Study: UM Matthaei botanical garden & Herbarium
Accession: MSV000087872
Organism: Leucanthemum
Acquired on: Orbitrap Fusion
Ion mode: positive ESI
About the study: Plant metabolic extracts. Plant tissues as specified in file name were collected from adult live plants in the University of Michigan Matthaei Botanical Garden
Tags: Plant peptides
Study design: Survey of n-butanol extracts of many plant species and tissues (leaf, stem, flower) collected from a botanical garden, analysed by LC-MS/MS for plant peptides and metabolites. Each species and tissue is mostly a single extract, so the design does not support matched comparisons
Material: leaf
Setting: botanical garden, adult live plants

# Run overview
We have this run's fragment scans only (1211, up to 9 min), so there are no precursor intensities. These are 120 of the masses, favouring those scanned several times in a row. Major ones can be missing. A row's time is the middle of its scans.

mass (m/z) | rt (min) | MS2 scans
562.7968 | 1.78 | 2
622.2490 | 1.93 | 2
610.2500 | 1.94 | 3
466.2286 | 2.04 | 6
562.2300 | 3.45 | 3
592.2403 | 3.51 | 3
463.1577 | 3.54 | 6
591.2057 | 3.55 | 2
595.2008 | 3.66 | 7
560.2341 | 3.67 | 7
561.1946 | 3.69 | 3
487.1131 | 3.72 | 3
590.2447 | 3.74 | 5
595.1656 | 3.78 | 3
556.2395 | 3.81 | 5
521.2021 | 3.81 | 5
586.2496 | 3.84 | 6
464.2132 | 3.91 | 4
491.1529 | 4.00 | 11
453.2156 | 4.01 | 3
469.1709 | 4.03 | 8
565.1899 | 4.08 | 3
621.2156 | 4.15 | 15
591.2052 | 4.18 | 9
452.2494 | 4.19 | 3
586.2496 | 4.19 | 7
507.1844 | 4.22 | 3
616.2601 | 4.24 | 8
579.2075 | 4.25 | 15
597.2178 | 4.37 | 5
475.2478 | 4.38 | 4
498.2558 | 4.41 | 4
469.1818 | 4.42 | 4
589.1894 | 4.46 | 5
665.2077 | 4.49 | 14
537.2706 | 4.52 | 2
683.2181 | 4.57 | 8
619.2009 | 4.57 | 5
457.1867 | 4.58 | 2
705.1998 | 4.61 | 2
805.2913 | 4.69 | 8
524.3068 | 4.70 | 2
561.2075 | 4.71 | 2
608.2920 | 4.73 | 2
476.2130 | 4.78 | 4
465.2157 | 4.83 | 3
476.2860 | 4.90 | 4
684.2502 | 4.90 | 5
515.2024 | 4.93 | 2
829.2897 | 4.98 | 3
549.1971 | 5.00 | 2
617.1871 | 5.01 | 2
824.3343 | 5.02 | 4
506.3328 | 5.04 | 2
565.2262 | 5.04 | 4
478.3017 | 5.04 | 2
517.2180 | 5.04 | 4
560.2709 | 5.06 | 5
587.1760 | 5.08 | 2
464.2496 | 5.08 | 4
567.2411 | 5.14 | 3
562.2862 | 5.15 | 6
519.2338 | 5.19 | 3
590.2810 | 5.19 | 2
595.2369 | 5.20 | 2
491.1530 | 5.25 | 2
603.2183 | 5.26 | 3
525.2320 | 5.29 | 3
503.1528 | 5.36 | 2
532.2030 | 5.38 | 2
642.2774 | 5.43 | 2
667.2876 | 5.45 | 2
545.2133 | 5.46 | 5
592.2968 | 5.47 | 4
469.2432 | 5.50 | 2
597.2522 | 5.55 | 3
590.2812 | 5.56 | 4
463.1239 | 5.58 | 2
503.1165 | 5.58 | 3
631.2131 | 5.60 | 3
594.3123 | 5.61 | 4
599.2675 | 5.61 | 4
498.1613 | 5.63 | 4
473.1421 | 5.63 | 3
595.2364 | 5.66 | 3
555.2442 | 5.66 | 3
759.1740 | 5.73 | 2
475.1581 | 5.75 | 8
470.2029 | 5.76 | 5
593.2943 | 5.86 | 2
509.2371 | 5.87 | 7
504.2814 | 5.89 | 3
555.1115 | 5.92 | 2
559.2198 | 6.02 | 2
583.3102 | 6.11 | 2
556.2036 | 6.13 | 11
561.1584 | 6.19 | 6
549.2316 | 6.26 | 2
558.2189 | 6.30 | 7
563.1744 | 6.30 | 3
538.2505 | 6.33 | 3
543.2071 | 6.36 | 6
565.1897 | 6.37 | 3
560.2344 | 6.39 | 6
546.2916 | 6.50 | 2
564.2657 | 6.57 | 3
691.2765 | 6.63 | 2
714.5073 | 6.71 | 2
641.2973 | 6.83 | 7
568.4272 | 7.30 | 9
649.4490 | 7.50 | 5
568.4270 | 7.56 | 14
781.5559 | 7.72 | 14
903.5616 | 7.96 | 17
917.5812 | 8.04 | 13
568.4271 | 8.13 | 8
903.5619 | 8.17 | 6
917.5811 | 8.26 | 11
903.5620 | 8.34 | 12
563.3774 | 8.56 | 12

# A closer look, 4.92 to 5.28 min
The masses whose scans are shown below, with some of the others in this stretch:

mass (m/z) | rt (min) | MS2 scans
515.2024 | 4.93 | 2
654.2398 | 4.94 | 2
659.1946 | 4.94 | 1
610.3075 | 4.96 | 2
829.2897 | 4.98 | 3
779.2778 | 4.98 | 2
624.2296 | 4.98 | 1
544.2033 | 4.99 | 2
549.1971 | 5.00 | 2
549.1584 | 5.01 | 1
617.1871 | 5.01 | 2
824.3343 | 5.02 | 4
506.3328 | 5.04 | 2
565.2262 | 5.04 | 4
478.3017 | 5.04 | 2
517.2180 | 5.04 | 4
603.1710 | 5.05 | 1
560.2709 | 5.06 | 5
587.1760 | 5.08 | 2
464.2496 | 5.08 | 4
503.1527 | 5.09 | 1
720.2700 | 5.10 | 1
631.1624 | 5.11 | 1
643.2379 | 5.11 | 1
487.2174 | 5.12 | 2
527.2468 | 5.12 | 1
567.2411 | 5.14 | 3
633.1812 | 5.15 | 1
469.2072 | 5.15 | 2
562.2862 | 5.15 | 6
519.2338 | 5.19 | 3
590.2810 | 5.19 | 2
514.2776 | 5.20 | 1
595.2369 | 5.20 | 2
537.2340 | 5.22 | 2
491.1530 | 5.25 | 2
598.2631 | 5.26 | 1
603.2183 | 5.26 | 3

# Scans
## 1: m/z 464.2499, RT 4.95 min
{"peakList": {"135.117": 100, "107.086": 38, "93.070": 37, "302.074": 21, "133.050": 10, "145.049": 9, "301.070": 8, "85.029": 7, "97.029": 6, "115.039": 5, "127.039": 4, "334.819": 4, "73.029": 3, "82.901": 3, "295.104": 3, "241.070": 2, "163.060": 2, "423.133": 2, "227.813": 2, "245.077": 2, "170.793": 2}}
Formula C21H34O10, ion [M+NH4]+. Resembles [(1S,5R)-6,6-Dimethylbicyclo[3.1.1]hept-2-en-2-yl]methyl 6-O-alpha-L-arabinopyranosyl-beta-D-glucopyranoside (CC1(C)C2CC=C(COC3OC(COC4OCC(O)C(O)C4O)C(O)C(O)C3O)C1C2) but not peak for peak; possibly an isomer. The spectrum does not separate it from CC1(C)C2CC=C(COC3OC(COC4OCC(O)(CO)C4O)C(O)C(O)C3O)C1C2. Belongs to Lipids and lipid-like molecules / Prenol lipids.
Peaks:
295.104 C11H19O9+
241.070 C11H13O6+
163.060 C6H11O5+
145.049 C6H9O4+
135.117 C10H15+
133.050 C5H9O4+
127.039 C6H7O3+
115.039 C5H7O3+
107.086 C8H11+
97.029 C5H5O2+
93.070 C7H9+
85.029 C4H5O2+
73.029 C3H5O2+

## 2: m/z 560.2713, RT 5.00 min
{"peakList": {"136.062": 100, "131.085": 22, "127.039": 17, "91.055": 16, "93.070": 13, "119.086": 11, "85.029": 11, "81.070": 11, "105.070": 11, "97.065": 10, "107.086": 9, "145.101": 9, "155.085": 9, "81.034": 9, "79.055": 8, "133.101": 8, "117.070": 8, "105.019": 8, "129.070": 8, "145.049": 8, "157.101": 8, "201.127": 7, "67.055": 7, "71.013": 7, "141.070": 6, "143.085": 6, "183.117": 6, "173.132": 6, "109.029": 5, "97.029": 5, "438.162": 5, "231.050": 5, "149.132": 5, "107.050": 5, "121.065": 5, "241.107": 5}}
Likely formula C26H38O12 ([M+NH4]+, ion C26H42NO12+).
Peaks:
438.162 C17H28NO12+
241.107 C12H17O5+
231.050 C9H11O7+
201.127 C14H17O+
183.117 C14H15+
173.132 C13H17+
157.101 C12H13+
155.085 C12H11+
149.132 C11H17+
145.101 C11H13+
145.049 C6H9O4+
143.085 C11H11+
141.070 C11H9+
133.101 C10H13+
131.085 C10H11+
129.070 C10H9+
127.039 C6H7O3+
121.065 C8H9O+
119.086 C9H11+
117.070 C9H9+
109.029 C6H5O2+
107.086 C8H11+
107.050 C7H7O+
105.070 C8H9+
105.019 C3H5O4+
97.065 C6H9O+
97.029 C5H5O2+
93.070 C7H9+
91.055 C7H7+
85.029 C4H5O2+
81.070 C6H9+
81.034 C5H5O+
79.055 C6H7+
71.013 C3H3O2+
67.055 C5H7+

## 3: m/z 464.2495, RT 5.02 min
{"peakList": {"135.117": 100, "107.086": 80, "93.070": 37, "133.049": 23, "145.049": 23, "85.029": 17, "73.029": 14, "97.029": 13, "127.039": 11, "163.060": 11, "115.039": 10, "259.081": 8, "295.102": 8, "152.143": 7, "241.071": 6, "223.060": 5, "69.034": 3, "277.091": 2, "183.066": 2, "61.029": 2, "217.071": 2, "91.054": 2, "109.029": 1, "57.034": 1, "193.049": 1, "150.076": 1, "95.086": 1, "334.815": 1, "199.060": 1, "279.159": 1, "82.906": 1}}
[M+NH4]+ of C21H34O10: CC1(C)C2CC=C(COC3OC(COC4OCC(O)(CO)C4O)C(O)C(O)C3O)C1C2, or an isomer much like it. Class: Prenol lipids.
Peaks:
295.102 C11H19O9+
259.081 C11H15O7+
241.071 C11H13O6+
223.060 C11H11O5+
163.060 C6H11O5+
152.143 C10H18N+
145.049 C6H9O4+
135.117 C10H15+
133.049 C5H9O4+
127.039 C6H7O3+
115.039 C5H7O3+
107.086 C8H11+
97.029 C5H5O2+
93.070 C7H9+
85.029 C4H5O2+
73.029 C3H5O2+
Structure candidates for C21H34O10 [M+NH4]+, most likely first:
CC1(C)C2CC=C(COC3OC(COC4OC(CO)C(O)C4O)C(O)C(O)C3O)C1C2: 9%
CC1(C)C2CC=C(COC3OC(COC4OCC(O)(CO)C4O)C(O)C(O)C3O)C1C2: 9%
CC1(C)C2C=C(COC3OC(COC4OCC(O)(CO)C4O)C(O)C(O)C3O)CC1C2: 8%
CC1(C)C2CC=C(COC3OC(COC4OCC(O)C(O)C4O)C(O)C(O)C3O)C1C2: 5%
something else: 69%

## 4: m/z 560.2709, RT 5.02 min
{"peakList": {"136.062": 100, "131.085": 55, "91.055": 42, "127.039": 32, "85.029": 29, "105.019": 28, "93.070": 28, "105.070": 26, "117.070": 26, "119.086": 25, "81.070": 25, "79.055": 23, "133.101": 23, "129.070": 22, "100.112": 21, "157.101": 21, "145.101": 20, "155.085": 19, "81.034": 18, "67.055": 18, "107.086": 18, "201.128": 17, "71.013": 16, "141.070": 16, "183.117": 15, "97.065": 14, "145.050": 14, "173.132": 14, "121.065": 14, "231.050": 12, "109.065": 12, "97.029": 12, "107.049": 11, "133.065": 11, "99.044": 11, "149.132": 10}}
Composition C26H42NO12+; not identified further.
Peaks:
231.050 C9H11O7+
201.128 C14H17O+
183.117 C14H15+
157.101 C12H13+
155.085 C12H11+
149.132 C11H17+
145.101 C11H13+
145.050 C6H9O4+
141.070 C11H9+
133.101 C10H13+
133.065 C9H9O+
131.085 C10H11+
129.070 C10H9+
127.039 C6H7O3+
121.065 C8H9O+
119.086 C9H11+
117.070 C9H9+
109.065 C7H9O+
107.086 C8H11+
107.049 C7H7O+
105.070 C8H9+
105.019 C3H5O4+
99.044 C5H7O2+
97.065 C6H9O+
97.029 C5H5O2+
93.070 C7H9+
91.055 C7H7+
85.029 C4H5O2+
81.070 C6H9+
81.034 C5H5O+
79.055 C6H7+
71.013 C3H3O2+
67.055 C5H7+

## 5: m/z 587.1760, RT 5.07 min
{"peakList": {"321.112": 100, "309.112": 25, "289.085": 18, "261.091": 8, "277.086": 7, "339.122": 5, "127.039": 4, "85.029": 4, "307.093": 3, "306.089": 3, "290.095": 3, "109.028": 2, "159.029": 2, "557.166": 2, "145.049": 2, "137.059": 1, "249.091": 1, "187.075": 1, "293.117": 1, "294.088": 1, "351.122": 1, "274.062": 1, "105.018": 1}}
Composition C29H31O13+; not identified further.
Peaks:
339.122 C20H19O5+
321.112 C20H17O4+
309.112 C19H17O4+
289.085 C19H13O3+
277.086 C18H13O3+
261.091 C18H13O2+
127.039 C6H7O3+
85.029 C4H5O2+

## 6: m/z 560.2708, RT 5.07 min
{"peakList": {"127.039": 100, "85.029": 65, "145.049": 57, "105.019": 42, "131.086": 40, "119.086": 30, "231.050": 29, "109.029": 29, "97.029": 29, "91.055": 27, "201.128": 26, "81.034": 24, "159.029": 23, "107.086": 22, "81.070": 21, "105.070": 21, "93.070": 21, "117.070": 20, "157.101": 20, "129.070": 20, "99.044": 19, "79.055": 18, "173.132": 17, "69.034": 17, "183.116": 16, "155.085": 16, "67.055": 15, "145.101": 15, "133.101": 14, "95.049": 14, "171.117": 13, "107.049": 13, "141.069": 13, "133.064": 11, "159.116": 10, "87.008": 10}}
Likely formula C26H38O12 ([M+NH4]+, ion C26H42NO12+).
Peaks:
231.050 C9H11O7+
201.128 C14H17O+
183.116 C14H15+
173.132 C13H17+
171.117 C13H15+
159.116 C12H15+
159.029 C6H7O5+
157.101 C12H13+
155.085 C12H11+
145.101 C11H13+
145.049 C6H9O4+
141.069 C11H9+
133.101 C10H13+
133.064 C9H9O+
131.086 C10H11+
129.070 C10H9+
127.039 C6H7O3+
119.086 C9H11+
117.070 C9H9+
109.029 C6H5O2+
107.086 C8H11+
107.049 C7H7O+
105.070 C8H9+
105.019 C3H5O4+
99.044 C5H7O2+
97.029 C5H5O2+
95.049 C6H7O+
93.070 C7H9+
91.055 C7H7+
87.008 C3H3O3+
85.029 C4H5O2+
81.070 C6H9+
81.034 C5H5O+
79.055 C6H7+
69.034 C4H5O+
67.055 C5H7+

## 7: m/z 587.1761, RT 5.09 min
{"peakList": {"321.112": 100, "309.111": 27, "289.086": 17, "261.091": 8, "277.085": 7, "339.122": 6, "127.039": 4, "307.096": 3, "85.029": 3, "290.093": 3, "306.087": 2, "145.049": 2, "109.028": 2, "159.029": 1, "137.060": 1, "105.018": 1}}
Composition C29H31O13+; not identified further.
Peaks:
339.122 C20H19O5+
321.112 C20H17O4+
309.111 C19H17O4+
289.086 C19H13O3+
277.085 C18H13O3+
261.091 C18H13O2+
127.039 C6H7O3+

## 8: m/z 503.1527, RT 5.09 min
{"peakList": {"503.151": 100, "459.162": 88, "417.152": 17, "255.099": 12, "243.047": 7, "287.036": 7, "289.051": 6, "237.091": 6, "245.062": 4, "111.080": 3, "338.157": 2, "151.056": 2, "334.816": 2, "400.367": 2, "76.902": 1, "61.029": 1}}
Likely formula C23H28O11 ([M+Na]+, ion C23H28NaO11+).
Peaks:
503.151 C23H28NaO11+ precursor
459.162 C22H28NaO9+ loss of CO2
417.152 C20H26NaO8+ loss of C3H2O3
287.036 C9H12NaO9+
255.099 C14H16NaO3+
245.062 C8H14NaO7+
243.047 C8H12NaO7+
237.091 C16H13O2+

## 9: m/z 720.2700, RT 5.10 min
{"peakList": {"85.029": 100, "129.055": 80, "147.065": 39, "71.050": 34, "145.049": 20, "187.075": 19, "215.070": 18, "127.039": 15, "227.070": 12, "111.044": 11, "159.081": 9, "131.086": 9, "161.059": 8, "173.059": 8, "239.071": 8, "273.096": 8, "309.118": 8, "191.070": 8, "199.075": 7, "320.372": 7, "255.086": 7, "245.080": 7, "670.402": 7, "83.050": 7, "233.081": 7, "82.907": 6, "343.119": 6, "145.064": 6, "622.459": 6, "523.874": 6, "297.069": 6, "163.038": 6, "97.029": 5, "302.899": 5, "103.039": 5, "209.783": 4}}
Likely formula C31H42O18 ([M+NH4]+, ion C31H46NO18+).
Peaks:
343.119 C19H19O6+
309.118 C12H21O9+
273.096 C12H17O7+
255.086 C12H15O6+
239.071 C15H11O3+
233.081 C13H13O4+
227.070 C14H11O3+
215.070 C13H11O3+
199.075 C13H11O2+
191.070 C11H11O3+
187.075 C12H11O2+
163.038 C9H7O3+
161.059 C10H9O2+
159.081 C11H11O+
147.065 C6H11O4+
145.064 C10H9O+
145.049 C6H9O4+
131.086 C10H11+
129.055 C6H9O3+
127.039 C6H7O3+
111.044 C6H7O2+
103.039 C4H7O3+
97.029 C5H5O2+
85.029 C4H5O2+
83.050 C5H7O+
71.050 C4H7O+

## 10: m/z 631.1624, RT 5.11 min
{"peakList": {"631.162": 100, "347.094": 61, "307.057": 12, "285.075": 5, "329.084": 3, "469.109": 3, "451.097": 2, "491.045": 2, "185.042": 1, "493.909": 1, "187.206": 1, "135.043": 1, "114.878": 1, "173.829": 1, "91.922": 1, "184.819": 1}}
Likely formula C28H32O15 ([M+Na]+, ion C28H32NaO15+).
Peaks:
631.162 C28H32NaO15+ precursor
469.109 C22H22NaO10+
347.094 C12H20NaO10+
329.084 C12H18NaO9+
307.057 C16H12NaO5+
Structure candidates for C28H32O15 [M+Na]+, most likely first:
COc1ccc(-c2coc3cc(OC4OC(COC5OC(CO)C(O)C(O)C5O)C(O)C(O)C4O)cc(O)c3c2=O)cc1: 11%
COc1cc(-c2coc3cc(OC4OC(CO)C(O)C(O)C4O)ccc3c2=O)ccc1OC1OC(CO)C(O)C(O)C1O: 3%
something else: 86%

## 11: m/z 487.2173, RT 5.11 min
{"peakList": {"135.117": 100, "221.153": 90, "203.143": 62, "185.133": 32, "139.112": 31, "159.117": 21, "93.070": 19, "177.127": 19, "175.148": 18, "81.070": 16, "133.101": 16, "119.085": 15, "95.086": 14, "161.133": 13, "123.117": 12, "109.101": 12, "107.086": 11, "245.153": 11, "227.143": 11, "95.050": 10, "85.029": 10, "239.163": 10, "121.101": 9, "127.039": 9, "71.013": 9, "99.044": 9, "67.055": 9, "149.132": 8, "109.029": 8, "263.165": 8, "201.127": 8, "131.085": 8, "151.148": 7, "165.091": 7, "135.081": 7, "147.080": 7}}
Tentative composition C23H35O11+.
Peaks:
263.165 C16H23O3+
245.153 C16H21O2+
239.163 C14H23O3+
227.143 C16H19O+
221.153 C14H21O2+
203.143 C14H19O+
201.127 C14H17O+
185.133 C14H17+
177.127 C12H17O+
175.148 C13H19+
165.091 C10H13O2+
161.133 C12H17+
159.117 C12H15+
151.148 C11H19+
149.132 C11H17+
147.080 C10H11O+
139.112 C9H15O+
135.117 C10H15+
135.081 C9H11O+
133.101 C10H13+
131.085 C10H11+
127.039 C6H7O3+
123.117 C9H15+
121.101 C9H13+
119.085 C9H11+
109.101 C8H13+
109.029 C6H5O2+
107.086 C8H11+
99.044 C5H7O2+
95.086 C7H11+
95.050 C6H7O+
93.070 C7H9+
85.029 C4H5O2+
81.070 C6H9+
71.013 C3H3O2+
67.055 C5H7+

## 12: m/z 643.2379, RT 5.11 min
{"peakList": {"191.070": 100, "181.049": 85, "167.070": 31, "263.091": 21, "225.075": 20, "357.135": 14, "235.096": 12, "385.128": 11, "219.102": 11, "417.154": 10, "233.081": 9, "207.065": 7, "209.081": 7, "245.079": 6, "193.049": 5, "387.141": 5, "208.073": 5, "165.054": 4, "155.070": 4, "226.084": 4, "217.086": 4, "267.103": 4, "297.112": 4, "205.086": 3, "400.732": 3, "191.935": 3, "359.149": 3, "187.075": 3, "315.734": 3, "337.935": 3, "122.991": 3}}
Level 2: HDPP-syringaresinol | C33H38O13 | [M+H]+ | COc1cc(C(=O)C(CO)Oc2c(OC)cc(C3OCC4C(c5cc(OC)c(O)c(OC)c5)OCC34)cc2OC)cc(OC)c1O.
Peaks:
417.154 C22H25O8+
385.128 C21H21O7+
359.149 C20H23O6+
357.135 C20H21O6+
297.112 C18H17O4+
267.103 C17H15O3+
263.091 C14H15O5+
235.096 C13H15O4+
233.081 C13H13O4+
225.075 C11H13O5+ from *C(CO)C(=O)c1cc(OC)c(O)c(OC)c1
219.102 C13H15O3+
217.086 C13H13O3+
209.081 C11H13O4+
207.065 C11H11O4+
205.086 C12H13O3+
191.070 C11H11O3+
187.075 C12H11O2+
181.049 C9H9O4+ from *C(=O)c1cc(OC)c(O)c(OC)c1
167.070 C9H11O3+
165.054 C9H9O3+
155.070 C8H11O3+ from *c1cc(OC)c(O)c(OC)c1

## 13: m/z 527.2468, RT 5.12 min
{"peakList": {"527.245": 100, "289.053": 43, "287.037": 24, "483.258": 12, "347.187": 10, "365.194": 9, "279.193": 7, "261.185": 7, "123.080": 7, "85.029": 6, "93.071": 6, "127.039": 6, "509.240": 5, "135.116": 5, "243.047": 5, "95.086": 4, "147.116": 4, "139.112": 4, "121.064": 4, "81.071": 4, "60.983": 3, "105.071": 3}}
Likely formula C24H40O11 ([M+Na]+, ion C24H40NaO11+).
Peaks:
527.245 C24H40NaO11+ precursor
483.258 C23H40NaO9+ loss of CO2
365.194 C18H30NaO6+
289.053 C9H14NaO9+
287.037 C9H12NaO9+
279.193 C15H28NaO3+
261.185 C17H25O2+
243.047 C8H12NaO7+
147.116 C11H15+
139.112 C9H15O+
135.116 C10H15+
127.039 C6H7O3+
123.080 C8H11O+
121.064 C8H9O+
105.071 C8H9+
95.086 C7H11+
93.071 C7H9+
85.029 C4H5O2+
81.071 C6H9+

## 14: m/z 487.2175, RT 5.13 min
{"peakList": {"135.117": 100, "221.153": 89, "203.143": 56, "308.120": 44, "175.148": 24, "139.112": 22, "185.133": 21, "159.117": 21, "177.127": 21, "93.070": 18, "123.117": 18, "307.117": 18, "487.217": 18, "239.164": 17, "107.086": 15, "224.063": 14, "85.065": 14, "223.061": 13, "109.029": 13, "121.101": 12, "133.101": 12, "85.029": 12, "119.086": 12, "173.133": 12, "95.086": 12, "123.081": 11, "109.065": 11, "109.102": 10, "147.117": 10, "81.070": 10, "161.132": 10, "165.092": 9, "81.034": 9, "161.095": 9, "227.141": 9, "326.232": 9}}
Tentative composition C23H35O11+.
Peaks:
487.217 C23H35O11+ precursor
307.117 C16H19O6+
239.164 C14H23O3+
223.061 C11H11O5+
221.153 C14H21O2+
203.143 C14H19O+
185.133 C14H17+
177.127 C12H17O+
175.148 C13H19+
173.133 C13H17+
165.092 C10H13O2+
161.132 C12H17+
161.095 C11H13O+
159.117 C12H15+
147.117 C11H15+
139.112 C9H15O+
135.117 C10H15+
133.101 C10H13+
123.117 C9H15+
123.081 C8H11O+
121.101 C9H13+
119.086 C9H11+
109.102 C8H13+
109.065 C7H9O+
109.029 C6H5O2+
107.086 C8H11+
95.086 C7H11+
93.070 C7H9+
85.065 C5H9O+
85.029 C4H5O2+
81.070 C6H9+
81.034 C5H5O+

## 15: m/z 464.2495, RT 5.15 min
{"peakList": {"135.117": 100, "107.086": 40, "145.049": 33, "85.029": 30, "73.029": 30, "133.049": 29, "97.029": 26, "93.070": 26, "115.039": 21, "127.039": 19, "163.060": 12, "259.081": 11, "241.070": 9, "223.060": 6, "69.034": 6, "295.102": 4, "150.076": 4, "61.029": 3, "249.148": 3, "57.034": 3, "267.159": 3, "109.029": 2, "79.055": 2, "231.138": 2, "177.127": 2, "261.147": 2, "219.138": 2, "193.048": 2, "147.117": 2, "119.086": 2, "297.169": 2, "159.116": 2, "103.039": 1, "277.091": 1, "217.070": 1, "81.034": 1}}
Likely formula C21H34O10 ([M+NH4]+, ion C21H38NO10+). Class: Prenol lipids.
Peaks:
295.102 C11H19O9+
259.081 C11H15O7+
241.070 C11H13O6+
223.060 C11H11O5+
163.060 C6H11O5+
145.049 C6H9O4+
135.117 C10H15+
133.049 C5H9O4+
127.039 C6H7O3+
115.039 C5H7O3+
107.086 C8H11+
97.029 C5H5O2+
93.070 C7H9+
85.029 C4H5O2+
73.029 C3H5O2+
69.034 C4H5O+
Structure candidates for C21H34O10 [M+NH4]+, most likely first:
CC1(C)C2CC=C(COC3OC(COC4OCC(O)(CO)C4O)C(O)C(O)C3O)C1C2: 7%
CC1(C)C2CC=C(COC3OC(COC4OC(CO)C(O)C4O)C(O)C(O)C3O)C1C2: 6%
CC1(C)C2C=C(COC3OC(COC4OCC(O)(CO)C4O)C(O)C(O)C3O)CC1C2: 6%
CC1(C)C2CC=C(COC3OC(COC4OCC(O)C(O)C4O)C(O)C(O)C3O)C1C2: 5%
something else: 76%

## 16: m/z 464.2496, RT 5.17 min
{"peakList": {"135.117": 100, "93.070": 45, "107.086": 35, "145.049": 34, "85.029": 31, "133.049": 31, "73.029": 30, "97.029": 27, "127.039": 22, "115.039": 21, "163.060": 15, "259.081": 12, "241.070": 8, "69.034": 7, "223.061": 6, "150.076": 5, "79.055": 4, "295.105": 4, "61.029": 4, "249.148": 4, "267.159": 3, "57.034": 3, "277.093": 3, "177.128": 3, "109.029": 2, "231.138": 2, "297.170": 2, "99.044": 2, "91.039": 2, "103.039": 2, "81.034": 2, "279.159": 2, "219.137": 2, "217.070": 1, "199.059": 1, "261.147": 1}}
[M+NH4]+ of C21H34O10: CC1(C)C2CC=C(COC3OC(COC4OCC(O)(CO)C4O)C(O)C(O)C3O)C1C2, or an isomer much like it. Class: Prenol lipids.
Peaks:
259.081 C11H15O7+
241.070 C11H13O6+
223.061 C11H11O5+
163.060 C6H11O5+
150.076 C5H12NO4+
145.049 C6H9O4+
135.117 C10H15+
133.049 C5H9O4+
127.039 C6H7O3+
115.039 C5H7O3+
107.086 C8H11+
97.029 C5H5O2+
93.070 C7H9+
85.029 C4H5O2+
79.055 C6H7+
73.029 C3H5O2+
69.034 C4H5O+
Structure candidates for C21H34O10 [M+NH4]+, most likely first:
CC1(C)C2CC=C(COC3OC(COC4OC(CO)C(O)C4O)C(O)C(O)C3O)C1C2: 9%
CC1(C)C2CC=C(COC3OC(COC4OCC(O)(CO)C4O)C(O)C(O)C3O)C1C2: 9%
CC1(C)C2C=C(COC3OC(COC4OCC(O)(CO)C4O)C(O)C(O)C3O)CC1C2: 8%
CC1(C)C2CC=C(COC3OC(COC4OCC(O)C(O)C4O)C(O)C(O)C3O)C1C2: 5%
something else: 69%

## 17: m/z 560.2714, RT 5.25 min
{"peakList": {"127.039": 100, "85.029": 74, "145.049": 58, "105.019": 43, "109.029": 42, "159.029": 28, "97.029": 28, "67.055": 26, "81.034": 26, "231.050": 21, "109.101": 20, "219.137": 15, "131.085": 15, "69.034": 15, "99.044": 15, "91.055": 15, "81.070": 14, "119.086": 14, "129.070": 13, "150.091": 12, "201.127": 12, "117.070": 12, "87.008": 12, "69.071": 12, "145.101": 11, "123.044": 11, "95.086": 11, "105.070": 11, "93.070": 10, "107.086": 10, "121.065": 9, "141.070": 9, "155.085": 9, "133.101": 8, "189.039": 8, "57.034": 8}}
Likely formula C26H38O12 ([M+NH4]+, ion C26H42NO12+).
Peaks:
231.050 C9H11O7+
201.127 C14H17O+
189.039 C7H9O6+
159.029 C6H7O5+
155.085 C12H11+
150.091 C9H12NO+
145.101 C11H13+
145.049 C6H9O4+
141.070 C11H9+
133.101 C10H13+
131.085 C10H11+
129.070 C10H9+
127.039 C6H7O3+
123.044 C7H7O2+
121.065 C8H9O+
119.086 C9H11+
117.070 C9H9+
109.101 C8H13+
109.029 C6H5O2+
107.086 C8H11+
105.070 C8H9+
105.019 C3H5O4+
99.044 C5H7O2+
97.029 C5H5O2+
95.086 C7H11+
93.070 C7H9+
91.055 C7H7+
87.008 C3H3O3+
85.029 C4H5O2+
81.070 C6H9+
81.034 C5H5O+
69.071 C5H9+
69.034 C4H5O+
67.055 C5H7+
57.034 C3H5O+

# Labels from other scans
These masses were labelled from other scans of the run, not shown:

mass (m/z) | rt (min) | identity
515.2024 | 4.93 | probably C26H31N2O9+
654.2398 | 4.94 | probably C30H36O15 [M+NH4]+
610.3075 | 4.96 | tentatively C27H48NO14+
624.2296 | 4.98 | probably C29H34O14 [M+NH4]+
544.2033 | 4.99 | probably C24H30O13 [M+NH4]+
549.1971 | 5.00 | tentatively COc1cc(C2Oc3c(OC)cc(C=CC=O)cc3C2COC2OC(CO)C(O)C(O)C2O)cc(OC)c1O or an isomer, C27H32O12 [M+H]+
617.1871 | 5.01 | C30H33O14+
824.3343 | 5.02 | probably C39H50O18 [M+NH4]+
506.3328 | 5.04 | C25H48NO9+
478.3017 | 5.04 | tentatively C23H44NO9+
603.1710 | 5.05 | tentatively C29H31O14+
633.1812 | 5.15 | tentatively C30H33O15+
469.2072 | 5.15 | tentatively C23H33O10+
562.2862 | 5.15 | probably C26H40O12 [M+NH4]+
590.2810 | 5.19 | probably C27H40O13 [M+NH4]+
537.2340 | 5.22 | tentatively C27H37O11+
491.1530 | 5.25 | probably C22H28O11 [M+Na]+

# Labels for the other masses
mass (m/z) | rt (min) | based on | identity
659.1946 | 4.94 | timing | probably [M+Na]+ of the molecule that gives 654.2398 (C30H36O15)
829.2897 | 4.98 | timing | probably [M+Na]+ of the molecule that gives 824.3343 (C39H50O18)
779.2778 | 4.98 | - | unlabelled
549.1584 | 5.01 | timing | probably [M+Na]+ of the molecule that gives 544.2033 (C24H30O13)
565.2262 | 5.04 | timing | probably [M+Na]+ of the molecule that gives 560.2709 (C26H38O12)
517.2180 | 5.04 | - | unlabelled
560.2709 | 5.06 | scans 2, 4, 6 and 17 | probably C26H38O12 [M+NH4]+
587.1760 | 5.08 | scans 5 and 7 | C29H31O13+
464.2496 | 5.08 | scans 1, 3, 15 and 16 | CC1(C)C2CC=C(COC3OC(COC4OCC(O)(CO)C4O)C(O)C(O)C3O)C1C2 or an isomer, C21H34O10 [M+NH4]+
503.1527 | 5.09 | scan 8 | probably C23H28O11 [M+Na]+
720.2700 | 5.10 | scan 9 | probably C31H42O18 [M+NH4]+
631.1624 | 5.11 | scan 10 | probably C28H32O15 [M+Na]+
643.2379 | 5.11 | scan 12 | putatively HDPP-syringaresinol, C33H38O13 [M+H]+
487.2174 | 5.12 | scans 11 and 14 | tentatively C23H35O11+
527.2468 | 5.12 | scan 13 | probably C24H40O11 [M+Na]+
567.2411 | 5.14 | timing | probably [M+Na]+ of the molecule that gives 562.2862 (C26H40O12)
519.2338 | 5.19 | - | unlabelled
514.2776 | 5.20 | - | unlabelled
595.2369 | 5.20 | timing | probably [M+Na]+ of the molecule that gives 590.2810 (C27H40O13)
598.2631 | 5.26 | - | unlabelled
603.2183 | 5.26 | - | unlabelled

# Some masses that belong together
- At 4.94 min, 2 masses probably come from one molecule, C30H36O15: 654.2398 [M+NH4]+ and 659.1946 [M+Na]+.
- At 4.99 min, 2 masses probably come from one molecule, C24H30O13: 544.2033 [M+NH4]+ and 549.1584 [M+Na]+.
- At 5.02 min, 2 masses probably come from one molecule, C39H50O18: 824.3343 [M+NH4]+ and 829.2897 [M+Na]+.
- At 5.06 min, 2 masses probably come from one molecule, C26H38O12: 560.2709 [M+NH4]+ and 565.2262 [M+Na]+.
- At 5.15 min, 2 masses probably come from one molecule, C26H40O12: 562.2862 [M+NH4]+ and 567.2411 [M+Na]+.
- At 5.19 min, 2 masses probably come from one molecule, C27H40O13: 590.2810 [M+NH4]+ and 595.2369 [M+Na]+.